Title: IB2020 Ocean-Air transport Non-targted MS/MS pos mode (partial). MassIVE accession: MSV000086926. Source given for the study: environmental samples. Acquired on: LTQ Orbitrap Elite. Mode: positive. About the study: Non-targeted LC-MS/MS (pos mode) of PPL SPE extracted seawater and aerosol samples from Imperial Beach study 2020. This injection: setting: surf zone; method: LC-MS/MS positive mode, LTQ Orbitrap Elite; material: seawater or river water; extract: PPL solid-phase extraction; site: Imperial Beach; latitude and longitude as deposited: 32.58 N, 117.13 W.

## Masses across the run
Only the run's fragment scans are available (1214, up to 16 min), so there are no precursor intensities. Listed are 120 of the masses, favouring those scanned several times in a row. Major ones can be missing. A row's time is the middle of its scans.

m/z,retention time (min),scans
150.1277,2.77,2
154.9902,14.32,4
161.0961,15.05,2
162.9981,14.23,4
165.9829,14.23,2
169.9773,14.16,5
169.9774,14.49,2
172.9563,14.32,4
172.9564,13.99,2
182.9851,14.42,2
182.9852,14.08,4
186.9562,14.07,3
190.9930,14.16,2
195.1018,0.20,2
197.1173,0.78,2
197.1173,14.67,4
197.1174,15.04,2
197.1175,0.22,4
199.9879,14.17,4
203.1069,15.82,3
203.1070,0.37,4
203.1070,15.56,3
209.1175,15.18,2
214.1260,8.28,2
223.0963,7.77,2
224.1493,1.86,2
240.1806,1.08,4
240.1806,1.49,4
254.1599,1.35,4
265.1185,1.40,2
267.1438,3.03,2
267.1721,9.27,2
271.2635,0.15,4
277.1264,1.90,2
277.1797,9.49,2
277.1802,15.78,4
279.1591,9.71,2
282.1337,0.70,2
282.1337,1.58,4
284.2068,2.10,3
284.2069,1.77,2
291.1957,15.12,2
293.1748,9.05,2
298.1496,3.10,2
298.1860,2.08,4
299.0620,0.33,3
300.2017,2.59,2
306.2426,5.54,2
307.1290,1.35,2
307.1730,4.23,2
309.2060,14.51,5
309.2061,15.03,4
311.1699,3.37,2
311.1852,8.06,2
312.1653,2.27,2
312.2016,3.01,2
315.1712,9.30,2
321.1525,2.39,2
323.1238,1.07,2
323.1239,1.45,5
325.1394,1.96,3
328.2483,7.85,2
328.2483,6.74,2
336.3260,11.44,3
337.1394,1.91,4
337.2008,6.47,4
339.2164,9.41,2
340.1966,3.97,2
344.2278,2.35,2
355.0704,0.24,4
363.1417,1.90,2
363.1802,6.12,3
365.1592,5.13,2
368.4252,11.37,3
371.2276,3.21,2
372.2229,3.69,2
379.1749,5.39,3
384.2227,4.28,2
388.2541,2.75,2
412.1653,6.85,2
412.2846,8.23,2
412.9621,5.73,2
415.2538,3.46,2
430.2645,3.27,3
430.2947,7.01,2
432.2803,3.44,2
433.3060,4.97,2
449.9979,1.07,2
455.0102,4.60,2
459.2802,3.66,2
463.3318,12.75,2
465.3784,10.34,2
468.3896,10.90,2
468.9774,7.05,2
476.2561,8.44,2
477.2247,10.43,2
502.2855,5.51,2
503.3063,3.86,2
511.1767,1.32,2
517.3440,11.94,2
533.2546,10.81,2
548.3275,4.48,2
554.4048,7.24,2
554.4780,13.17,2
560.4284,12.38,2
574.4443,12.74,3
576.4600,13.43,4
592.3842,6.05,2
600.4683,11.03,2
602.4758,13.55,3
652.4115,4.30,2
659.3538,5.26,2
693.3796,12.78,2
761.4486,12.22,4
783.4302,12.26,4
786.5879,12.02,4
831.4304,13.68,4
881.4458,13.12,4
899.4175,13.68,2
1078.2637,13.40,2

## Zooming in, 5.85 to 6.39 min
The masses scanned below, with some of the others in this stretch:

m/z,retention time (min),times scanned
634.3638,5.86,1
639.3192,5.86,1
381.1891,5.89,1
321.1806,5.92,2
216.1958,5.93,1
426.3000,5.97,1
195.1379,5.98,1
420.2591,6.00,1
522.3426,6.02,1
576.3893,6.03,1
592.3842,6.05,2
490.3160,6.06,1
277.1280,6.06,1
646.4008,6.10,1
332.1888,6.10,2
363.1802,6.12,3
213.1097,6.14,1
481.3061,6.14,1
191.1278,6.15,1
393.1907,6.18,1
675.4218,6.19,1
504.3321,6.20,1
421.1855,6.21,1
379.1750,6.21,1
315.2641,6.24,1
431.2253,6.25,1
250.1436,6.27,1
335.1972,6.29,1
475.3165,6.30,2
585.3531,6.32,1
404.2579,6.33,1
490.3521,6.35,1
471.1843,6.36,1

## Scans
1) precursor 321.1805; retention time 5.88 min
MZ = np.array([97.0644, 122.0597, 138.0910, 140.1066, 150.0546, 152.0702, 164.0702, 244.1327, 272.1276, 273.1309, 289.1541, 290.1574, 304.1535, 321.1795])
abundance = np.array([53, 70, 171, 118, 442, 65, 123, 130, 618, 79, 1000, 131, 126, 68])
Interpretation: Ion C17H25N2O4+, likely [M+H]+ of C17H24N2O4; structure open.
Assigned peaks:
  97.0644 = C6H9O+
  122.0597 = C7H8NO+
  138.0910 = C8H12NO+
  140.1066 = C8H14NO+
  150.0546 = C8H8NO2+
  152.0702 = C8H10NO2+
  164.0702 = C9H10NO2+
  244.1327 = C15H18NO2+ loss of C2H7NO2
  272.1276 = C16H18NO3+
  289.1541 = C16H21N2O3+ loss of CH4O
  304.1535 = C17H22NO4+ loss of NH3
  321.1795 = precursor

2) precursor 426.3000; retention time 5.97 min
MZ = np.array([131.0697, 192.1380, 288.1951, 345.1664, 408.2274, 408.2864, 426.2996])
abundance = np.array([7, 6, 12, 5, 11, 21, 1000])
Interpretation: Ion formula C27H40NO3+; adduct and structure open.

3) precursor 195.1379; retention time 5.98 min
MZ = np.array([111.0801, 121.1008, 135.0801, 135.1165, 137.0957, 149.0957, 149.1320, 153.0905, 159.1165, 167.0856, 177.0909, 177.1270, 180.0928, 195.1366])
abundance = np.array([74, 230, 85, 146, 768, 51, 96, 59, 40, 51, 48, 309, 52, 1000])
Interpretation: Ion formula C12H19O2+; adduct and structure open.
Assigned peaks:
  111.0801 = C7H11O+ loss of C5H8O
  121.1008 = C9H13+ loss of C3H6O2
  135.0801 = C9H11O+ loss of C3H8O
  135.1165 = C10H15+ loss of C2H4O2
  137.0957 = C9H13O+ loss of C3H6O
  149.0957 = C10H13O+ loss of C2H6O
  149.1320 = C11H17+ loss of CH2O2
  153.0905 = C9H13O2+ loss of C3H6
  159.1165 = C12H15+ loss of 2 H2O
  177.1270 = C12H17O+ loss of H2O
  195.1366 = precursor

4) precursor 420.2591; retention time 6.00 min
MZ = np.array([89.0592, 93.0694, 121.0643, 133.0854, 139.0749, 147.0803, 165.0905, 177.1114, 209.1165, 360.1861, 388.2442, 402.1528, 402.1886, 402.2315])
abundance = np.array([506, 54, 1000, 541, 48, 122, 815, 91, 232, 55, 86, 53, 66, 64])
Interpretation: [M+NH4]+ of C20H34O8, probably OCCOCCOCCOCCOCCOCCOCCOc1ccccc1. Class: Phenol ethers.
Assigned peaks:
  89.0592 = C4H9O2+ (*CCOCCO)
  93.0694 = C7H9+
  121.0643 = C8H9O+ (*CCOc1ccccc1)
  133.0854 = C6H13O3+ (*CCOCCOCCO)
  139.0749 = C8H11O2+ (*OCCOc1ccccc1)
  147.0803 = C10H11O+
  165.0905 = C10H13O2+ (*CCOCCOc1ccccc1)
  177.1114 = C8H17O4+ (*CCOCCOCCOCCO)
  209.1165 = C12H17O3+ (*CCOCCOCCOc1ccccc1)
Possible structures for C20H34O8 [M+NH4]+ (probability):
  0.76 OCCOCCOCCOCCOCCOCCOCCOc1ccccc1
  0.24 not listed

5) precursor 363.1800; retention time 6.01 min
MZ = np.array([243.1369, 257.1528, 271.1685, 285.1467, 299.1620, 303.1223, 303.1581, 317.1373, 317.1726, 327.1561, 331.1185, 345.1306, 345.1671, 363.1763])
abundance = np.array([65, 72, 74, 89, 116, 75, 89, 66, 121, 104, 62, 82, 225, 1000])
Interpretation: Precursor loses CH2O2 to 317.1726, C2H6O to 317.1373, C2H4O2 to 303.1581, CH2O2 + H2O to 299.1620. Formula: undetermined. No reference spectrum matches.

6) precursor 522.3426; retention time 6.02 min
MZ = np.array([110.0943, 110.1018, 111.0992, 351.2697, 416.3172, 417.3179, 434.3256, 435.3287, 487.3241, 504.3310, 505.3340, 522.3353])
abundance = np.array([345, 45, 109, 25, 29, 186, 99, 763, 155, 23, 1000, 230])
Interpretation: Tentative composition C29H48NO7+. The call may need more than this one scan. Much of the strong signal is not assigned to this ion.

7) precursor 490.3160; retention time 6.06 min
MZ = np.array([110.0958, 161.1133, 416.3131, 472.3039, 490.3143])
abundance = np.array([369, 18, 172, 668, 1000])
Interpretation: Ion formula C28H44NO6+; adduct and structure open.
Assigned peaks:
  110.0958 = C7H12N+
  472.3039 = C28H42NO5+ loss of H2O
  490.3143 = precursor
Possible structures for C28H43NO6 [M+H]+ (probability):
  0.18 Borrelidin, CC1CC(C)CC(C)C(O)C(C#N)=CC=CCC(C2CCCC2C(=O)O)OC(=O)CC(O)C(C)C1
  0.82 not listed

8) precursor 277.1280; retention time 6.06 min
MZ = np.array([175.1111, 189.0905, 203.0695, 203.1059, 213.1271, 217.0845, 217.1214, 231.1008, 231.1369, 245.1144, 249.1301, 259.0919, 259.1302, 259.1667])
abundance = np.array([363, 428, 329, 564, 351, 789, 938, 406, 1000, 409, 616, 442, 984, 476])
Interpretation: Tentative composition C12H21O7+. A better scan would help confirm this.

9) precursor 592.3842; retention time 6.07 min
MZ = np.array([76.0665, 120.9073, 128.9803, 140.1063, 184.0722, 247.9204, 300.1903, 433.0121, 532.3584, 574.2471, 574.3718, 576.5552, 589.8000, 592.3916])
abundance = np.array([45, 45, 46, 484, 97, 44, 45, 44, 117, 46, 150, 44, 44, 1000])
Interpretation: Precursor loses H2O to 574.3718. Low-mass fragments fit 140.1063 C8H14NO+. Formula: undetermined. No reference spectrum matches.

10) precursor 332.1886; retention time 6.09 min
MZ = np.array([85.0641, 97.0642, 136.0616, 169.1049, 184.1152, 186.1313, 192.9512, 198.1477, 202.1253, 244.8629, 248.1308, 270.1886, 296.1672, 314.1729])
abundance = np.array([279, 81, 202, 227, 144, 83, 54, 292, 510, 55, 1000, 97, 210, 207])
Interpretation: Ion C16H30NO4S+, likely [M+H]+ of C16H29NO4S; structure open.
Assigned peaks:
  85.0641 = C5H9O+
  97.0642 = C6H9O+
  169.1049 = C10H17S+
  184.1152 = C10H18NS+
  186.1313 = C10H20NS+
  198.1477 = C11H20NO2+
  202.1253 = C10H20NOS+
  248.1308 = C11H22NO3S+ loss of C5H8O
  270.1886 = C15H28NOS+ loss of CH2O3
  296.1672 = C16H26NO2S+ loss of 2 H2O

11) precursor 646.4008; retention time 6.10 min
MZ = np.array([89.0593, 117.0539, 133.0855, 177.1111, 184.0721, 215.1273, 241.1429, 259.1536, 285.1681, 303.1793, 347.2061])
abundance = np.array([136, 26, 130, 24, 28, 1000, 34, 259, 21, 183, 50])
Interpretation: Ion C29H60NO14+, likely [M+NH4]+ of C29H56O14; structure open.
Assigned peaks:
  89.0593 = C4H9O2+
  133.0855 = C6H13O3+
  215.1273 = C11H19O4+
  259.1536 = C13H23O5+
  303.1793 = C15H27O6+
  347.2061 = C17H31O7+
Possible structures for C29H56O14 [M+NH4]+ (probability):
  0.16 O=C(O)CCCCCCCC(=O)OCCOCCOCCOCCOCCOCCOCCOCCOCCOCCO (in silico)
  0.84 not listed

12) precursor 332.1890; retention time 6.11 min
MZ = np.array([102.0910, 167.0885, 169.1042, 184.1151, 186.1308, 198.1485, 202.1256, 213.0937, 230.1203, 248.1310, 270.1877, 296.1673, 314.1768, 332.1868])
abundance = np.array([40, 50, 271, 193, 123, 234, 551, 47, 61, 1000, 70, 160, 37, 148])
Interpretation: Ion C16H30NO4S+, likely [M+H]+ of C16H29NO4S; structure open.
Assigned peaks:
  167.0885 = C10H15S+
  169.1042 = C10H17S+
  184.1151 = C10H18NS+
  186.1308 = C10H20NS+
  198.1485 = C11H20NO2+
  202.1256 = C10H20NOS+
  213.0937 = C11H17O2S+
  230.1203 = C11H20NO2S+
  248.1310 = C11H22NO3S+ loss of C5H8O
  270.1877 = C15H28NOS+ loss of CH2O3
  296.1673 = C16H26NO2S+ loss of 2 H2O
  332.1868 = precursor

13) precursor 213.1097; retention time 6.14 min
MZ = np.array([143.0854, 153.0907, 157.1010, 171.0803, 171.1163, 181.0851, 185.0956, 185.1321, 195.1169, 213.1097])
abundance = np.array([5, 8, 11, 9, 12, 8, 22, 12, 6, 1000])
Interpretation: Ion formula C9H18NaO4+; adduct and structure open. This ion alone may not settle the call.

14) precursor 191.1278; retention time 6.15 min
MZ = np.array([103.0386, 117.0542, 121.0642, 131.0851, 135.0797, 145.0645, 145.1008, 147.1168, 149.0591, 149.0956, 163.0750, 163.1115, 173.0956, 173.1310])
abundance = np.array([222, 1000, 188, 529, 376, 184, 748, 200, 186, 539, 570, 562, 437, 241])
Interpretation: Ion formula C9H19O4+; adduct and structure open. A better scan would help confirm this.

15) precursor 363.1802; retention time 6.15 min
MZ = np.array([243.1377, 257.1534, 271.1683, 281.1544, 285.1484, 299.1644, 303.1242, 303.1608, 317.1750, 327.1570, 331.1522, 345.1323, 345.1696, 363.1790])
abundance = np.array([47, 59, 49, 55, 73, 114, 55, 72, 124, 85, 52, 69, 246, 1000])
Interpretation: Ion C20H27O6+, likely [M+H]+ of C20H26O6; structure open.

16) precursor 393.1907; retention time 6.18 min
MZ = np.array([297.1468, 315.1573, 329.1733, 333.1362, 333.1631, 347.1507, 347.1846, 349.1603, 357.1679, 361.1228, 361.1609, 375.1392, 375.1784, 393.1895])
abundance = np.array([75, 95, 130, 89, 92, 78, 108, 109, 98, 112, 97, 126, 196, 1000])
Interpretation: Ion C21H29O7+, likely [M+H]+ of C21H28O7; structure open.
Assigned peaks:
  297.1468 = C19H21O3+
  315.1573 = C19H23O4+ loss of C2H6O3
  329.1733 = C20H25O4+ loss of CH2O2 + H2O
  347.1846 = C20H27O5+ loss of CH2O2
  357.1679 = C21H25O5+ loss of 2 H2O
  375.1784 = C21H27O6+ loss of H2O
  393.1895 = precursor

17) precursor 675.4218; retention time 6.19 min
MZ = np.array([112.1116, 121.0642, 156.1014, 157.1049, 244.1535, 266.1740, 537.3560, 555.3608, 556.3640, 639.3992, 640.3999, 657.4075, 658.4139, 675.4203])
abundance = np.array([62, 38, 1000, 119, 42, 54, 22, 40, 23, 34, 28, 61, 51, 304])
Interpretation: Tentative composition C37H59N2O9+. This ion alone may not settle the call.
Assigned peaks:
  112.1116 = C7H14N+
  156.1014 = C8H14NO2+
  244.1535 = C12H22NO4+
  266.1740 = C15H24NO3+
  555.3608 = C29H51N2O8+
  657.4075 = C37H57N2O8+ loss of H2O
  675.4203 = precursor

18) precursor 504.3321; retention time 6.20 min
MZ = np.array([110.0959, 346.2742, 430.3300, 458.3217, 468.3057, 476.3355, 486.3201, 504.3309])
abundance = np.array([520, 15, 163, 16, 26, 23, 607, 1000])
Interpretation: Ion C29H46NO6+, likely [M+H]+ of C29H45NO6; structure open.
Assigned peaks:
  110.0959 = C7H12N+
  430.3300 = C27H44NO3+ loss of C2H2O3
  486.3201 = C29H44NO5+ loss of H2O
  504.3309 = precursor

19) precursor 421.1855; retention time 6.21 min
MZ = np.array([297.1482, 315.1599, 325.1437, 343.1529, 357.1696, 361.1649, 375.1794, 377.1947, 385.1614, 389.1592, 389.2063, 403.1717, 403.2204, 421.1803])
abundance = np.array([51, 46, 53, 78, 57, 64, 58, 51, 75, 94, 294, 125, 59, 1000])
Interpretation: Precursor loses CO2 to 377.1947, CH2O2 to 375.1794. Formula: undetermined. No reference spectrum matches.

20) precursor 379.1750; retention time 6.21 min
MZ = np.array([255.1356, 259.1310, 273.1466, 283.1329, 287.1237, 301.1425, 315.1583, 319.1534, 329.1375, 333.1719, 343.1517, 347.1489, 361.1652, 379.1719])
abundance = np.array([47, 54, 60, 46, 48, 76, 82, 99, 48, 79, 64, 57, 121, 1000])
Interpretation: Ion C20H27O7+, likely [M+H]+ of C20H26O7; structure open.
Assigned peaks:
  259.1310 = C16H19O3+
  273.1466 = C17H21O3+
  301.1425 = C18H21O4+ loss of C2H6O3
  315.1583 = C19H23O4+ loss of CH2O2 + H2O
  319.1534 = C18H23O5+ loss of C2H4O2
  329.1375 = C19H21O5+
  379.1719 = precursor

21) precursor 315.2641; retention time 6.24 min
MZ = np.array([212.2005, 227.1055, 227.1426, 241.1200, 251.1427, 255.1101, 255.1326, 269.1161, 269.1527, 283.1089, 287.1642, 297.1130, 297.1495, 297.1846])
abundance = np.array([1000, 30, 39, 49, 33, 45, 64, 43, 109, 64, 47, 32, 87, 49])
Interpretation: [M+H]+ of C17H34N2O3, probably 2-[3-(decanoylamino)propyl-dimethylazaniumyl]acetate, CCCCCCCCCC(=O)NCCC[N+](C)(C)CC(=O)[O-].
Assigned peaks:
  212.2005 = C13H26NO+ (*CCCNC(=O)CCCCCCCCC)
Possible structures for C17H34N2O3 [M+H]+ (probability):
  0.70 2-[3-(decanoylamino)propyl-dimethylazaniumyl]acetate, CCCCCCCCCC(=O)NCCC[N+](C)(C)CC(=O)[O-]
  0.30 not listed

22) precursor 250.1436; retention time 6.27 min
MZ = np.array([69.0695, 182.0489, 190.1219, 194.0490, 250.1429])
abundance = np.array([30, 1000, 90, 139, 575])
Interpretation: Ion formula C14H20NO3+; adduct and structure open. A better scan would help confirm this.

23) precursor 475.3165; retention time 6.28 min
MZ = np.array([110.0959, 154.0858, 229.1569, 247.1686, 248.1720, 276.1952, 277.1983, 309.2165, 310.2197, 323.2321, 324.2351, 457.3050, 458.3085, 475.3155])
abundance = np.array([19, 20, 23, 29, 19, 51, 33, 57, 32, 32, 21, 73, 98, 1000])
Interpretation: Ion formula C27H43N2O5+; adduct and structure open.
Assigned peaks:
  110.0959 = C7H12N+
  154.0858 = C8H12NO2+
  247.1686 = C16H23O2+
  276.1952 = C17H26NO2+
  309.2165 = C17H29N2O3+
  323.2321 = C18H31N2O3+
  457.3050 = C27H41N2O4+ loss of H2O
  475.3155 = precursor

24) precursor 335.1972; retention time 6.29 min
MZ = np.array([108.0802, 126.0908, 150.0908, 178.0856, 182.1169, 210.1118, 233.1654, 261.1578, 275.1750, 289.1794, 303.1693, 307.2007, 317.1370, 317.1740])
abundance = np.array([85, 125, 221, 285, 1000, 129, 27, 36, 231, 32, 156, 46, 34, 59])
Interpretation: Tentative composition C18H27N2O4+.
Assigned peaks:
  108.0802 = C7H10N+
  126.0908 = C7H12NO+
  150.0908 = C9H12NO+
  178.0856 = C10H12NO2+
  182.1169 = C10H16NO2+
  210.1118 = C11H16NO3+
  275.1750 = C16H23N2O2+ loss of C2H4O2
  303.1693 = C17H23N2O3+ loss of CH4O
  307.2007 = C17H27N2O3+ loss of CO

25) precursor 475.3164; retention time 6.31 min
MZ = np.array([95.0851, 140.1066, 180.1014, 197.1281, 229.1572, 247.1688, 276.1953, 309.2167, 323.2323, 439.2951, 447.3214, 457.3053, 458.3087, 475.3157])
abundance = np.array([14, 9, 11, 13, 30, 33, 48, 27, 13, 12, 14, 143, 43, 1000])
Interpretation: Ion formula C27H43N2O5+; adduct and structure open.
Assigned peaks:
  95.0851 = C7H11+
  140.1066 = C8H14NO+
  180.1014 = C10H14NO2+
  197.1281 = C10H17N2O2+
  229.1572 = C16H21O+
  247.1688 = C16H23O2+
  276.1953 = C17H26NO2+
  309.2167 = C17H29N2O3+
  323.2323 = C18H31N2O3+
  439.2951 = C27H39N2O3+ loss of 2 H2O
  447.3214 = C26H43N2O4+ loss of CO
  457.3053 = C27H41N2O4+ loss of H2O
  475.3157 = precursor

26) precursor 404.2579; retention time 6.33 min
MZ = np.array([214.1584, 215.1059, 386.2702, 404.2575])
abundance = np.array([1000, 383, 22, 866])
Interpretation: Tentative composition C27H34NO2+.
Assigned peaks:
  214.1584 = C15H20N+
  215.1059 = C14H15O2+
  404.2575 = precursor

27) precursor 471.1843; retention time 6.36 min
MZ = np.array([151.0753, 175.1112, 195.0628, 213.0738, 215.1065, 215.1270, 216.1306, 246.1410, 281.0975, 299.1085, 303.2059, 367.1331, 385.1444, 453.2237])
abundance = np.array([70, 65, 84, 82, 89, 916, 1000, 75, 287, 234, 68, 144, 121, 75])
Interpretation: Formula: undetermined. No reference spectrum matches.

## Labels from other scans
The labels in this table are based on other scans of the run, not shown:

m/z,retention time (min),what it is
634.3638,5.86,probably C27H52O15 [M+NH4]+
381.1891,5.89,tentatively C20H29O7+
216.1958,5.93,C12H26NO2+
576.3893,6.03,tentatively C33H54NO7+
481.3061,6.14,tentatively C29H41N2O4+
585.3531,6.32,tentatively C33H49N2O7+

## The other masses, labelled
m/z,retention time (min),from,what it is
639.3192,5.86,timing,probably [M+Na]+ of the molecule that gives 634.3638 (C27H52O15)
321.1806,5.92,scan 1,probably C17H24N2O4 [M+H]+
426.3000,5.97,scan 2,probably C27H40NO3+
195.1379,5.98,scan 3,C12H19O2+
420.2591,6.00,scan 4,"likely OCCOCCOCCOCCOCCOCCOCCOc1ccccc1, C20H34O8 [M+NH4]+, usually a lab contaminant"
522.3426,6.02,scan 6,tentatively C29H48NO7+ (the spectrum may be mixed)
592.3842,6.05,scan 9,unassigned
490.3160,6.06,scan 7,C28H44NO6+
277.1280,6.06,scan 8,tentatively C12H21O7+
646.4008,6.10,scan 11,probably C29H56O14 [M+NH4]+
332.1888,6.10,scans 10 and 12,probably C16H29NO4S [M+H]+
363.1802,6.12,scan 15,probably C20H26O6 [M+H]+
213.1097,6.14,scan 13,probably C9H18NaO4+
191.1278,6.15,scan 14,probably C9H19O4+
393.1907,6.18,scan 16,probably C21H28O7 [M+H]+
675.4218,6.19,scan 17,tentatively C37H59N2O9+
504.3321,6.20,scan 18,probably C29H45NO6 [M+H]+
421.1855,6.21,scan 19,unassigned
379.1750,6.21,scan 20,probably C20H26O7 [M+H]+
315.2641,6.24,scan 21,"likely 2-[3-(decanoylamino)propyl-dimethylazaniumyl]acetate, C17H34N2O3 [M+H]+, usually a lab contaminant"
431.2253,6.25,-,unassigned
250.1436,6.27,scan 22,probably C14H20NO3+
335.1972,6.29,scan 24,tentatively C18H27N2O4+
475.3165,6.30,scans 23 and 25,C27H43N2O5+
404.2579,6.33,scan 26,tentatively C27H34NO2+
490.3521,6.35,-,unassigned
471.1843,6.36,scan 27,unassigned

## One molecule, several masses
- At 5.86 min, 2 masses probably come from one molecule, C27H52O15: 634.3638 [M+NH4]+ and 639.3192 [M+Na]+.